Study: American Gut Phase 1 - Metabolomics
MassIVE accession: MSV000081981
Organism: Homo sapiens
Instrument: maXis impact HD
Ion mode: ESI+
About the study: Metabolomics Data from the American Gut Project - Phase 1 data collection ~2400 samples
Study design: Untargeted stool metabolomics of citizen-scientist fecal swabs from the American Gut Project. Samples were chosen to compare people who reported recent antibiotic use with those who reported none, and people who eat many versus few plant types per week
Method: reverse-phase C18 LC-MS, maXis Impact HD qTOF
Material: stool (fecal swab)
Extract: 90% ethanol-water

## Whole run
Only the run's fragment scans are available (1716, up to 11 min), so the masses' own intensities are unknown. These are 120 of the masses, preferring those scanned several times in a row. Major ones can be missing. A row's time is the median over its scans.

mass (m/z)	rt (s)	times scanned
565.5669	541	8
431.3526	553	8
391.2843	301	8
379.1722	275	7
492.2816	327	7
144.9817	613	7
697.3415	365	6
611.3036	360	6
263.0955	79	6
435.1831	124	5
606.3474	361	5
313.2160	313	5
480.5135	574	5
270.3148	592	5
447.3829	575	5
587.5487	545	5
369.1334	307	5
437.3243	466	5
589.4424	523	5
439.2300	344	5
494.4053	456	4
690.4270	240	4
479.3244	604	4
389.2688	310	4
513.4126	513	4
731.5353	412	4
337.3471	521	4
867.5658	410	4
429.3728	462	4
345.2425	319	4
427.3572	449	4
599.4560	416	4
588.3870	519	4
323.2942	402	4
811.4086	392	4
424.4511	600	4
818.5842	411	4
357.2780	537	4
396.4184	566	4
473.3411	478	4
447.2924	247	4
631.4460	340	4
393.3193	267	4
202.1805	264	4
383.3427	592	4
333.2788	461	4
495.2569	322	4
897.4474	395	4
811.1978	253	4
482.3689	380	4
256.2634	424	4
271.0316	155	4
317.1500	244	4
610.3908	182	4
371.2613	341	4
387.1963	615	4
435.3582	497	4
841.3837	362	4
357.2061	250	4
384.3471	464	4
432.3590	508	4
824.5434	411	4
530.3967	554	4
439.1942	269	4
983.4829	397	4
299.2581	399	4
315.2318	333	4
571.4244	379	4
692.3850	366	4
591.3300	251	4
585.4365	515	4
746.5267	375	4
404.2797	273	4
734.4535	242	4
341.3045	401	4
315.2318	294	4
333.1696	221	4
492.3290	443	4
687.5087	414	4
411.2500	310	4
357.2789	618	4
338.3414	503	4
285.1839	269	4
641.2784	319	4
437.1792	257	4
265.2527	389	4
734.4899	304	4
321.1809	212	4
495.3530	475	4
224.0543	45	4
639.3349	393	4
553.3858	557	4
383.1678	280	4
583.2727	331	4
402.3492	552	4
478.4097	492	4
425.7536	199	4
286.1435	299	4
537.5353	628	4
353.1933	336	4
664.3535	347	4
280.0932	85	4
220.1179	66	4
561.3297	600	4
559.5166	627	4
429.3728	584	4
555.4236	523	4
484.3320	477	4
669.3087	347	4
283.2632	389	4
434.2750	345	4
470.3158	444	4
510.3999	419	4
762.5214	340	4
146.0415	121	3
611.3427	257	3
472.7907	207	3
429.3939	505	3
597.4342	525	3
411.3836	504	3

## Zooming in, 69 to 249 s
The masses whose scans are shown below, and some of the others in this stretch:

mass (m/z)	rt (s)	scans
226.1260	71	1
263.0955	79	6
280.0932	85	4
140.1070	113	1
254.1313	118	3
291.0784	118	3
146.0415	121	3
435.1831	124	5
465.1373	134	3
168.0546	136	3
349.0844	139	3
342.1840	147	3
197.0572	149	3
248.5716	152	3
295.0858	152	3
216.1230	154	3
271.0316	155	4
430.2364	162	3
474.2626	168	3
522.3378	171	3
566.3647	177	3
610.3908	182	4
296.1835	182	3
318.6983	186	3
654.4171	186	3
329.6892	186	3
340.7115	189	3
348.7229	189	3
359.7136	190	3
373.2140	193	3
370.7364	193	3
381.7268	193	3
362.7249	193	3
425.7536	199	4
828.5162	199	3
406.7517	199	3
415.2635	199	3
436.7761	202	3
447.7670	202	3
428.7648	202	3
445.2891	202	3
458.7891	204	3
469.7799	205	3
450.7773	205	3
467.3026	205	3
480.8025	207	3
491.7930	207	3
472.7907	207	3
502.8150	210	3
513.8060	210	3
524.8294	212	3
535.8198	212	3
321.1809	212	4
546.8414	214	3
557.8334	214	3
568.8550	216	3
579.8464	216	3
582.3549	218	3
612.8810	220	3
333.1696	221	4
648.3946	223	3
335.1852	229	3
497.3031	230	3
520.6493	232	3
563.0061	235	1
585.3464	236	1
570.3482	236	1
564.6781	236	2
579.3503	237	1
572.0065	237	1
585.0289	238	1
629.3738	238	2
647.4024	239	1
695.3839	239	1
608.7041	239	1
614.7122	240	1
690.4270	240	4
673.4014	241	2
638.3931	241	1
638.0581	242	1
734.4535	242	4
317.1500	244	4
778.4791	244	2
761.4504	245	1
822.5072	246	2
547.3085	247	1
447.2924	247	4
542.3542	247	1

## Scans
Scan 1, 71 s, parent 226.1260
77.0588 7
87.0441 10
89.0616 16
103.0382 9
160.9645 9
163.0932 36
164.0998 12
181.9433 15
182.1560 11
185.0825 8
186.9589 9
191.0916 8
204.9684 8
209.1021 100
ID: By mass alone: 77.0588 C3H9O2+. No formula scored well. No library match.

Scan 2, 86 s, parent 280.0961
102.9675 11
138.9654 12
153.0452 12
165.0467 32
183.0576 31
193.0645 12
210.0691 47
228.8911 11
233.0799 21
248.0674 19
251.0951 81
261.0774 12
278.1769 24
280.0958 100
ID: No formula scored well. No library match.

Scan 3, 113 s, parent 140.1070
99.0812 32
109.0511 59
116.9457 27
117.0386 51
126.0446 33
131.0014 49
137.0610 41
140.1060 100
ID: Best ion formula, uncertain: C8H14NO+.

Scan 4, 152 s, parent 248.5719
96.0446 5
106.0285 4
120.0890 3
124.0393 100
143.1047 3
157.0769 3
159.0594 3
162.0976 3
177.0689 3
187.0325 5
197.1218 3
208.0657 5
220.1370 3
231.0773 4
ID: No formula scored well. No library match.

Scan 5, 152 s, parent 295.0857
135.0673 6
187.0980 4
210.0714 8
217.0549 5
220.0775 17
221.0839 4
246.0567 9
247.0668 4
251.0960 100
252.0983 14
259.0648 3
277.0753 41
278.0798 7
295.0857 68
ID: Ion C12H15N4O3S+, likely [M+H]+ of C12H14N4O3S; structure open.
Peak formulas, by exact mass: 295.0857 C12H15N4O3S+ precursor; 277.0753 C12H13N4O2S+; 251.0960 C11H15N4OS+; 221.0839 C10H13N4S+

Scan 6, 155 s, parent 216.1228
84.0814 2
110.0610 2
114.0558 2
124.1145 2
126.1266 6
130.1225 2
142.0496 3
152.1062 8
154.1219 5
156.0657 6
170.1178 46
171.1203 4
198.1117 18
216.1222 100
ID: Ion C10H18NO4+, likely [M+H]+ of C10H17NO4; structure open.
Peak formulas, by exact mass: 216.1222 C10H18NO4+ precursor; 198.1117 C10H16NO3+; 170.1178 C9H16NO2+; 156.0657 C7H10NO3+; 154.1219 C9H16NO+; 152.1062 C9H14NO+; 142.0496 C6H8NO3+; 130.1225 C7H16NO+; 126.1266 C8H16N+; 84.0814 C5H10N+

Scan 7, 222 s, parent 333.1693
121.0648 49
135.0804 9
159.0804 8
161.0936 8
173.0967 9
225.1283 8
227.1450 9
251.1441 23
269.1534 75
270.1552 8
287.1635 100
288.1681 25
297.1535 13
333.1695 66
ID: Ion C19H25O5+, likely [M+H]+ of C19H24O5; structure open.
Peak formulas, by exact mass: 333.1695 C19H25O5+ precursor; 287.1635 C18H23O3+; 269.1534 C18H21O2+; 225.1283 C16H17O+; 173.0967 C12H13O+; 159.0804 C11H11O+; 135.0804 C9H11O+; 121.0648 C8H9O+

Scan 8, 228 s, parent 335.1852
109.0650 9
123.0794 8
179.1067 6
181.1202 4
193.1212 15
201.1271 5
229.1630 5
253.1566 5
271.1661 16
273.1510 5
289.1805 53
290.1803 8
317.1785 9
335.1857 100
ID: Ion C19H27O5+, likely [M+H]+ of C19H26O5; structure open.
Peak formulas, by exact mass: 335.1857 C19H27O5+ precursor; 289.1805 C18H25O3+; 201.1271 C14H17O+; 193.1212 C12H17O2+; 179.1067 C11H15O2+; 123.0794 C8H11O+; 109.0650 C7H9O+

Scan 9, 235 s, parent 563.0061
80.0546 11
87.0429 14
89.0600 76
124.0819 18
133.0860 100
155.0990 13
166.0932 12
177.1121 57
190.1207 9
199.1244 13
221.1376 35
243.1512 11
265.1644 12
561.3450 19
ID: By mass alone: 133.0860 C6H13O3+, 89.0600 C4H9O2+, 87.0429 C4H7O2+. No formula scored well. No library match.

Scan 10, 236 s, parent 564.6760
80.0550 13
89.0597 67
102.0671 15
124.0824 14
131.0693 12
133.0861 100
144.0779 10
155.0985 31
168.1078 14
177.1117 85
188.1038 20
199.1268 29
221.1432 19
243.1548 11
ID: By mass alone: 133.0861 C6H13O3+, 89.0597 C4H9O2+. No formula scored well. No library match.

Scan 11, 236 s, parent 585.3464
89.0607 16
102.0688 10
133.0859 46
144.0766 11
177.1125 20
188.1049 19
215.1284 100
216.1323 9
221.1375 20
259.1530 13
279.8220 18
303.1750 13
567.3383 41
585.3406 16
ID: Ion C27H53O13+, likely [M+H]+ of C27H52O13; structure open.
Ranked candidates for C27H52O13 [M+H]+: O=C(O)CCCCCCCC(=O)OCCOCCOCCOCCOCCOCCOCCOCCOCCO (in silico): 0.10; C#CCOCCOCCOCCOCCOCCOCCOCCOCCOCCOCCOCCOCCO: 0.06; something else: 0.84
Peak formulas, by exact mass: 585.3406 C27H53O13+ precursor; 567.3383 C27H51O12+; 303.1750 C22H23O+; 259.1530 C13H23O5+; 221.1375 C10H21O5+; 215.1284 C11H19O4+; 177.1125 C8H17O4+; 133.0859 C6H13O3+

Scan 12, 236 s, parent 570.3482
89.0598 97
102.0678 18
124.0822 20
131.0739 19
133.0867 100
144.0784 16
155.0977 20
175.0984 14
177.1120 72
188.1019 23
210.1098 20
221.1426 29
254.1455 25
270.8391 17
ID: By mass alone: 133.0867 C6H13O3+, 89.0598 C4H9O2+. No formula scored well. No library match.

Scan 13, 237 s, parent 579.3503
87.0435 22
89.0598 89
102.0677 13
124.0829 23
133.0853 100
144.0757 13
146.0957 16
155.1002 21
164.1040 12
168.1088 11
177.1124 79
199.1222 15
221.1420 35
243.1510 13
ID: Best ion formula, uncertain: C32H51O9+. A better scan would help confirm this.
Peak formulas, by exact mass: 87.0435 C4H7O2+

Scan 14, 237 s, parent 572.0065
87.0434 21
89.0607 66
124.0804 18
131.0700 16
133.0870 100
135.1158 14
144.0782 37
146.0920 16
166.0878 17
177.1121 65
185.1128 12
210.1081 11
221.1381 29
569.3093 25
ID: By mass alone: 135.1158 C10H15+, 87.0434 C4H7O2+. No formula scored well. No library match.

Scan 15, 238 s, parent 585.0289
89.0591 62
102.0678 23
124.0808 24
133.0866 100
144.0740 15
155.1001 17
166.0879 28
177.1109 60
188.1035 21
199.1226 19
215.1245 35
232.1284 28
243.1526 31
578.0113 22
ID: By mass alone: 133.0866 C6H13O3+, 89.0591 C4H9O2+. No formula scored well. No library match.

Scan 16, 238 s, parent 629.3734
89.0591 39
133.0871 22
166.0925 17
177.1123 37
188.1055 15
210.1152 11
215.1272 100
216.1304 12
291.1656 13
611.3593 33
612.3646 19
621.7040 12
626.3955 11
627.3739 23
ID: Ion C29H57O14+, likely [M+H]+ of C29H56O14; structure open.
Ranked candidates for C29H56O14 [M+H]+: C#CCOCCOCCOCCOCCOCCOCCOCCOCCOCCOCCOCCOCCOCCO: 0.38; something else: 0.62
Peak formulas, by exact mass: 611.3593 C29H55O13+; 215.1272 C11H19O4+; 177.1123 C8H17O4+; 89.0591 C4H9O2+

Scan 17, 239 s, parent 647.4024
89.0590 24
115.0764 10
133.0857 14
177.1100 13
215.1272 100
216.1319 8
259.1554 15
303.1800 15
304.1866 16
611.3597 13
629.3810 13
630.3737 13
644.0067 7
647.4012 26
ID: Neutral losses: NH3 to 630.3737. By mass alone: 89.0590 C4H9O2+. No formula scored well. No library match.

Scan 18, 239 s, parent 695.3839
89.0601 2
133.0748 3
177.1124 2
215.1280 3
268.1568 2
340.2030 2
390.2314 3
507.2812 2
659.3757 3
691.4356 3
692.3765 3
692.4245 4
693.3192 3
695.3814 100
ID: The ion is C31H60NaO15+. Another ion of the same compound would help confirm this.

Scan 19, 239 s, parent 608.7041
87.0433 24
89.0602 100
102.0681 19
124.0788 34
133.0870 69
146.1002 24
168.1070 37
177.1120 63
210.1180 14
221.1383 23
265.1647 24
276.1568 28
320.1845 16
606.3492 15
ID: By mass alone: 89.0602 C4H9O2+, 87.0433 C4H7O2+. No formula scored well. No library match.

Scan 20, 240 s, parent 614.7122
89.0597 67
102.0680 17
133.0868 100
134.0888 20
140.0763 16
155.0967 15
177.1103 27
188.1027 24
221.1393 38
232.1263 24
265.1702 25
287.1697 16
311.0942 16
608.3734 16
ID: By mass alone: 89.0597 C4H9O2+. No formula scored well. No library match.

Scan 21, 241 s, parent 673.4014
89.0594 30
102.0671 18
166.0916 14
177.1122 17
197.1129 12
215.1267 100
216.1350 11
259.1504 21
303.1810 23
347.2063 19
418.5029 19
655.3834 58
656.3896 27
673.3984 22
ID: Best ion formula, uncertain: C31H61O15+. A better scan would help confirm this.
Peak formulas, by exact mass: 673.3984 C31H61O15+ precursor; 347.2063 C17H31O7+; 303.1810 C15H27O6+; 215.1267 C11H19O4+; 177.1122 C8H17O4+; 89.0594 C4H9O2+

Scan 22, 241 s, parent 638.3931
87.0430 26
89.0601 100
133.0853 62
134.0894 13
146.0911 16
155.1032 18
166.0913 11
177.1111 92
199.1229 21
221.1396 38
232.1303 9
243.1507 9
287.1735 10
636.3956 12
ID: Best ion formula, uncertain: C27H60NO15+. A better scan would help confirm this.
Peak formulas, by exact mass: 221.1396 C13H19NO2+•; 177.1111 C8H17O4+; 133.0853 C6H13O3+; 89.0601 C4H9O2+; 87.0430 C4H7O2+

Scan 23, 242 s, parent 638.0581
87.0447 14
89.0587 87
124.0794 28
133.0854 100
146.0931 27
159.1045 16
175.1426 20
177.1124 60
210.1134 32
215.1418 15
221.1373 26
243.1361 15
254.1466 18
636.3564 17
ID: By mass alone: 89.0587 C4H9O2+, 87.0447 C4H7O2+. No formula scored well. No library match.

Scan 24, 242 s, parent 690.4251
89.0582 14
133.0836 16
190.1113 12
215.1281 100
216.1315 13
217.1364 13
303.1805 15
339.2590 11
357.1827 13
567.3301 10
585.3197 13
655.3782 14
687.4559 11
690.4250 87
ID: Ion C31H64NO15+, likely [M+NH4]+ of C31H60O15; structure open. A better scan would help confirm this.
Ranked candidates for C31H60O15 [M+NH4]+: O=C(O)CCCCCCCC(=O)OCCOCCOCCOCCOCCOCCOCCOCCOCCOCCOCCO (in silico): 0.16; something else: 0.84
Peak formulas, by exact mass: 690.4250 C31H64NO15+ precursor; 357.1827 C25H25O2+; 303.1805 C15H27O6+; 215.1281 C11H19O4+

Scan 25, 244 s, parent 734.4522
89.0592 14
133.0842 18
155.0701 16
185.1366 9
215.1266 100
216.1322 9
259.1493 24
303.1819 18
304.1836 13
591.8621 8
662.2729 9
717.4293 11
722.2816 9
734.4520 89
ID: Ion C33H68NO16+, likely [M+NH4]+ of C33H64O16; structure open. A better scan would help confirm this.
Ranked candidates for C33H64O16 [M+NH4]+: O=C(O)CCCCCCCC(=O)OCCOCCOCCOCCOCCOCCOCCOCCOCCOCCOCCOCCO (in silico): 0.16; something else: 0.84
Peak formulas, by exact mass: 734.4520 C33H68NO16+ precursor; 717.4293 C33H65O16+; 303.1819 C18H25NO3+•; 215.1266 C11H19O4+; 155.0701 C8H11O3+; 89.0592 C4H9O2+

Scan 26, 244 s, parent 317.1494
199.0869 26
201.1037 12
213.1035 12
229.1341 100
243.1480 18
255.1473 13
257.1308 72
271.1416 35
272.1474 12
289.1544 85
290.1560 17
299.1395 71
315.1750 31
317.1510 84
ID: Ion C17H21N2O4+, likely [M+H]+ of C17H20N2O4; structure open. A better scan would help confirm this.
Peak formulas, by exact mass: 317.1510 C17H21N2O4+ precursor; 299.1395 C17H19N2O3+; 289.1544 C16H21N2O3+; 255.1473 C16H19N2O+; 243.1480 C15H19N2O+; 229.1341 C14H17N2O+; 199.0869 C12H11N2O+

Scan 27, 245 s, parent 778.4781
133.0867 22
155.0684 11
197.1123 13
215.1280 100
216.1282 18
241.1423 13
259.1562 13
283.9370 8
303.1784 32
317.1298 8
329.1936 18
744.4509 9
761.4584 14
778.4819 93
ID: Ion C35H72NO17+, likely [M+NH4]+ of C35H68O17; structure open. A better scan would help confirm this.
Ranked candidates for C35H68O17 [M+NH4]+: O=C(O)CCCCCCCC(=O)OCCOCCOCCOCCOCCOCCOCCOCCOCCOCCOCCOCCOCCO (in silico): 0.16; something else: 0.84
Peak formulas, by exact mass: 778.4819 C35H72NO17+ precursor; 329.1936 C17H29O6+; 303.1784 C15H27O6+; 259.1562 C16H21NO2+•; 241.1423 C13H21O4+; 215.1280 C11H19O4+; 133.0867 C6H13O3+

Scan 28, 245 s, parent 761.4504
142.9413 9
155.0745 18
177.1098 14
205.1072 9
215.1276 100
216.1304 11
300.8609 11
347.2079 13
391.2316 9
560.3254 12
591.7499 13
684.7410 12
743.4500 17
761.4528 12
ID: Appears at about the same time as scan 27, and the two masses fit one molecule, C35H68O17, as [M+NH4]+ there and [M+H]+ here. The ion is then C35H69O17+.
Ranked candidates for C35H68O17 [M+H]+: O=C(O)CCCCCCCC(=O)OCCOCCOCCOCCOCCOCCOCCOCCOCCOCCOCCOCCOCCO (in silico): 0.13; something else: 0.87
Peak formulas, by exact mass: 761.4528 C35H69O17+ precursor; 391.2316 C19H35O8+; 347.2079 C17H31O7+; 215.1276 C11H19O4+; 205.1072 C9H17O5+

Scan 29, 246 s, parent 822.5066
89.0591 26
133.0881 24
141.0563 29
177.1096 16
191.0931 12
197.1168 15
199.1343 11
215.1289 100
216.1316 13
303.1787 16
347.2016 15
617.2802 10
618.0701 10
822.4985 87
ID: Best ion formula, uncertain: C37H76NO18+. A better scan would help confirm this.
Peak formulas, by exact mass: 822.4985 C37H76NO18+ precursor; 347.2016 C24H27O2+; 303.1787 C15H27O6+; 215.1289 C14H17NO+•; 199.1343 C14H17N+•; 197.1168 C11H17O3+; 191.0931 C11H13NO2+•; 89.0591 C4H9O2+

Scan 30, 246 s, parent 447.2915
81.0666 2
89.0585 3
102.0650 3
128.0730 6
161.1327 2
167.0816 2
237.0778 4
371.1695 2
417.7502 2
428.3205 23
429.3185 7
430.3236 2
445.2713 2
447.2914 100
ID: Best ion formula, uncertain: C21H44NaO8+. Another ion of the same compound would help confirm this.

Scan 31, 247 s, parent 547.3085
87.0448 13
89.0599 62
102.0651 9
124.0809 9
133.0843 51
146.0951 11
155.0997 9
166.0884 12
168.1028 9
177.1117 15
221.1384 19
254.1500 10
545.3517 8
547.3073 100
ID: Best ion formula, uncertain: C27H47O11+. A better scan would help confirm this.

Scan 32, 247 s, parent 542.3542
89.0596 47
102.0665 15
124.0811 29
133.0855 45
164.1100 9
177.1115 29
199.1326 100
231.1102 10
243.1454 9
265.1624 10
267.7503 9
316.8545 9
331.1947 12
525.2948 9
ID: Best ion formula, uncertain: C25H52NO11+. A better scan would help confirm this.
Peak formulas, by exact mass: 199.1326 C11H19O3+; 177.1115 C8H17O4+; 133.0855 C6H13O3+; 89.0596 C4H9O2+

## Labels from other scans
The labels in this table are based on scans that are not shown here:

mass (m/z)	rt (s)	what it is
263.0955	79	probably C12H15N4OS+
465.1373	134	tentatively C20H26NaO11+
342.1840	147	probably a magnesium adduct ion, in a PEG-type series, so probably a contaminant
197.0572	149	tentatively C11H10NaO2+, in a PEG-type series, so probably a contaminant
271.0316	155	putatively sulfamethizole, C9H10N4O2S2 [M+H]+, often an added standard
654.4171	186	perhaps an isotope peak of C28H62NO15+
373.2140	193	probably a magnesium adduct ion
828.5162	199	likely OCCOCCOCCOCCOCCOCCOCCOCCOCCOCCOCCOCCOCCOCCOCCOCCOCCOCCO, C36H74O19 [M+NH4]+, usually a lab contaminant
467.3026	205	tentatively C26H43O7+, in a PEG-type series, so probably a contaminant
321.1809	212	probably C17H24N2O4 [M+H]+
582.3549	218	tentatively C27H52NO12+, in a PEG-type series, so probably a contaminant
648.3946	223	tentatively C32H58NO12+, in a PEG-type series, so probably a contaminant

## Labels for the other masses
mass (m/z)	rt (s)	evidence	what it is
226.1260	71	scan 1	unassigned
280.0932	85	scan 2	unassigned
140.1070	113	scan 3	tentatively C8H14NO+
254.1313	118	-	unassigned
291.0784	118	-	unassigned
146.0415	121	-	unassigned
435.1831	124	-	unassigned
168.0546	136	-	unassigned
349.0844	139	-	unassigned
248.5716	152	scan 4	unassigned
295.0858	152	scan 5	probably C12H14N4O3S [M+H]+
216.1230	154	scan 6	probably C10H17NO4 [M+H]+
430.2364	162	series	likely a PEG-type polymer or detergent, in a series with steps of C2H4O
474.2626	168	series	likely a PEG-type polymer or detergent, in a series with steps of C2H4O
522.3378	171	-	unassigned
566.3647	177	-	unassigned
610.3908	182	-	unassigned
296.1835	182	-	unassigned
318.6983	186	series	likely a PEG-type polymer or detergent, in a series with steps of C2H4O
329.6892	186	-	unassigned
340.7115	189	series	likely a PEG-type polymer or detergent, in a series with steps of C2H4O
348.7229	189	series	likely a PEG-type polymer or detergent, in a series with steps of C2H4O
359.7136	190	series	likely a PEG-type polymer or detergent, in a series with steps of C2H4O
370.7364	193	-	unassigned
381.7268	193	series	likely a PEG-type polymer or detergent, in a series with steps of C2H4O
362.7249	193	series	likely a PEG-type polymer or detergent, in a series with steps of C2H4O
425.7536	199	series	likely a PEG-type polymer or detergent, in a series with steps of C2H4O
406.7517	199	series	likely a PEG-type polymer or detergent, in a series with steps of C2H4O
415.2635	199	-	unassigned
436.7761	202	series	likely a PEG-type polymer or detergent, in a series with steps of C2H4O
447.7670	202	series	likely a PEG-type polymer or detergent, in a series with steps of C2H4O
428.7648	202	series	likely a PEG-type polymer or detergent, in a series with steps of C2H4O
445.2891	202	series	likely a PEG-type polymer or detergent, in a series with steps of C2H4O
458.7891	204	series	likely a PEG-type polymer or detergent, in a series with steps of C2H4O
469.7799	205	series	likely a PEG-type polymer or detergent, in a series with steps of C2H4O
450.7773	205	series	likely a PEG-type polymer or detergent, in a series with steps of C2H4O
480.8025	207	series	likely a PEG-type polymer or detergent, in a series with steps of C2H4O
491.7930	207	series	likely a PEG-type polymer or detergent, in a series with steps of C2H4O
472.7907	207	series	likely a PEG-type polymer or detergent, in a series with steps of C2H4O
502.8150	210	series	likely a PEG-type polymer or detergent, in a series with steps of C2H4O
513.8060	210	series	likely a PEG-type polymer or detergent, in a series with steps of C2H4O
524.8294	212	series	likely a PEG-type polymer or detergent, in a series with steps of C2H4O
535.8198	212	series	likely a PEG-type polymer or detergent, in a series with steps of C2H4O
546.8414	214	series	likely a PEG-type polymer or detergent, in a series with steps of C2H4O
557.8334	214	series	likely a PEG-type polymer or detergent, in a series with steps of C2H4O
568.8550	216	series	likely a PEG-type polymer or detergent, in a series with steps of C2H4O
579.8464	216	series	likely a PEG-type polymer or detergent, in a series with steps of C2H4O
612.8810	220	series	likely a PEG-type polymer or detergent, in a series with steps of C2H4O
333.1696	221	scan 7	probably C19H24O5 [M+H]+
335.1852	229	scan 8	probably C19H26O5 [M+H]+
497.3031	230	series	likely a PEG-type polymer or detergent, in a series with steps of C2H4O
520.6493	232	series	likely a PEG-type polymer or detergent, in a series with steps of C2H4O
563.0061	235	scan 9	unassigned
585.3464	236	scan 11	probably C27H52O13 [M+H]+, in a PEG-type series, so probably a contaminant
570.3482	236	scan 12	unassigned
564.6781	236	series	likely a PEG-type polymer or detergent, in a series with steps of C2H4O
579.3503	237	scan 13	tentatively C32H51O9+, in a PEG-type series, so probably a contaminant
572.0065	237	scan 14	unassigned
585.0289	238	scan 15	unassigned
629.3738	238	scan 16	probably C29H56O14 [M+H]+, in a PEG-type series, so probably a contaminant
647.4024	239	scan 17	unassigned
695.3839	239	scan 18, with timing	probably [M+Na]+ of the molecule that gives 690.4270 (C31H60O15)
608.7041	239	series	likely a PEG-type polymer or detergent, in a series with steps of C2H4O
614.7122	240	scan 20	unassigned
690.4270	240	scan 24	probably C31H60O15 [M+NH4]+
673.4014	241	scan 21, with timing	probably [M+H]+ of the molecule that gives 690.4270 (C31H60O15)
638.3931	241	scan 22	tentatively C27H60NO15+
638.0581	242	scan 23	unassigned
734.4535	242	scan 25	probably C33H64O16 [M+NH4]+
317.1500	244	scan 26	probably C17H20N2O4 [M+H]+
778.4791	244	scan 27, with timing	probably [M+NH4]+ of the molecule that gives 761.4504 (C35H68O17)
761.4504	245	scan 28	probably C35H68O17 [M+H]+
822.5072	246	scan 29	tentatively C37H76NO18+
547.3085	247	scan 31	tentatively C27H47O11+
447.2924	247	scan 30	tentatively C21H44NaO8+
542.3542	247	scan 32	tentatively C25H52NO11+

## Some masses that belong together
- At 240 s, 3 masses probably come from one molecule, C31H60O15: 690.4270 [M+NH4]+, 673.4014 [M+H]+ and 695.3839 [M+Na]+.
- At 245 s, 2 masses probably come from one molecule, C35H68O17: 761.4504 [M+H]+ and 778.4791 [M+NH4]+.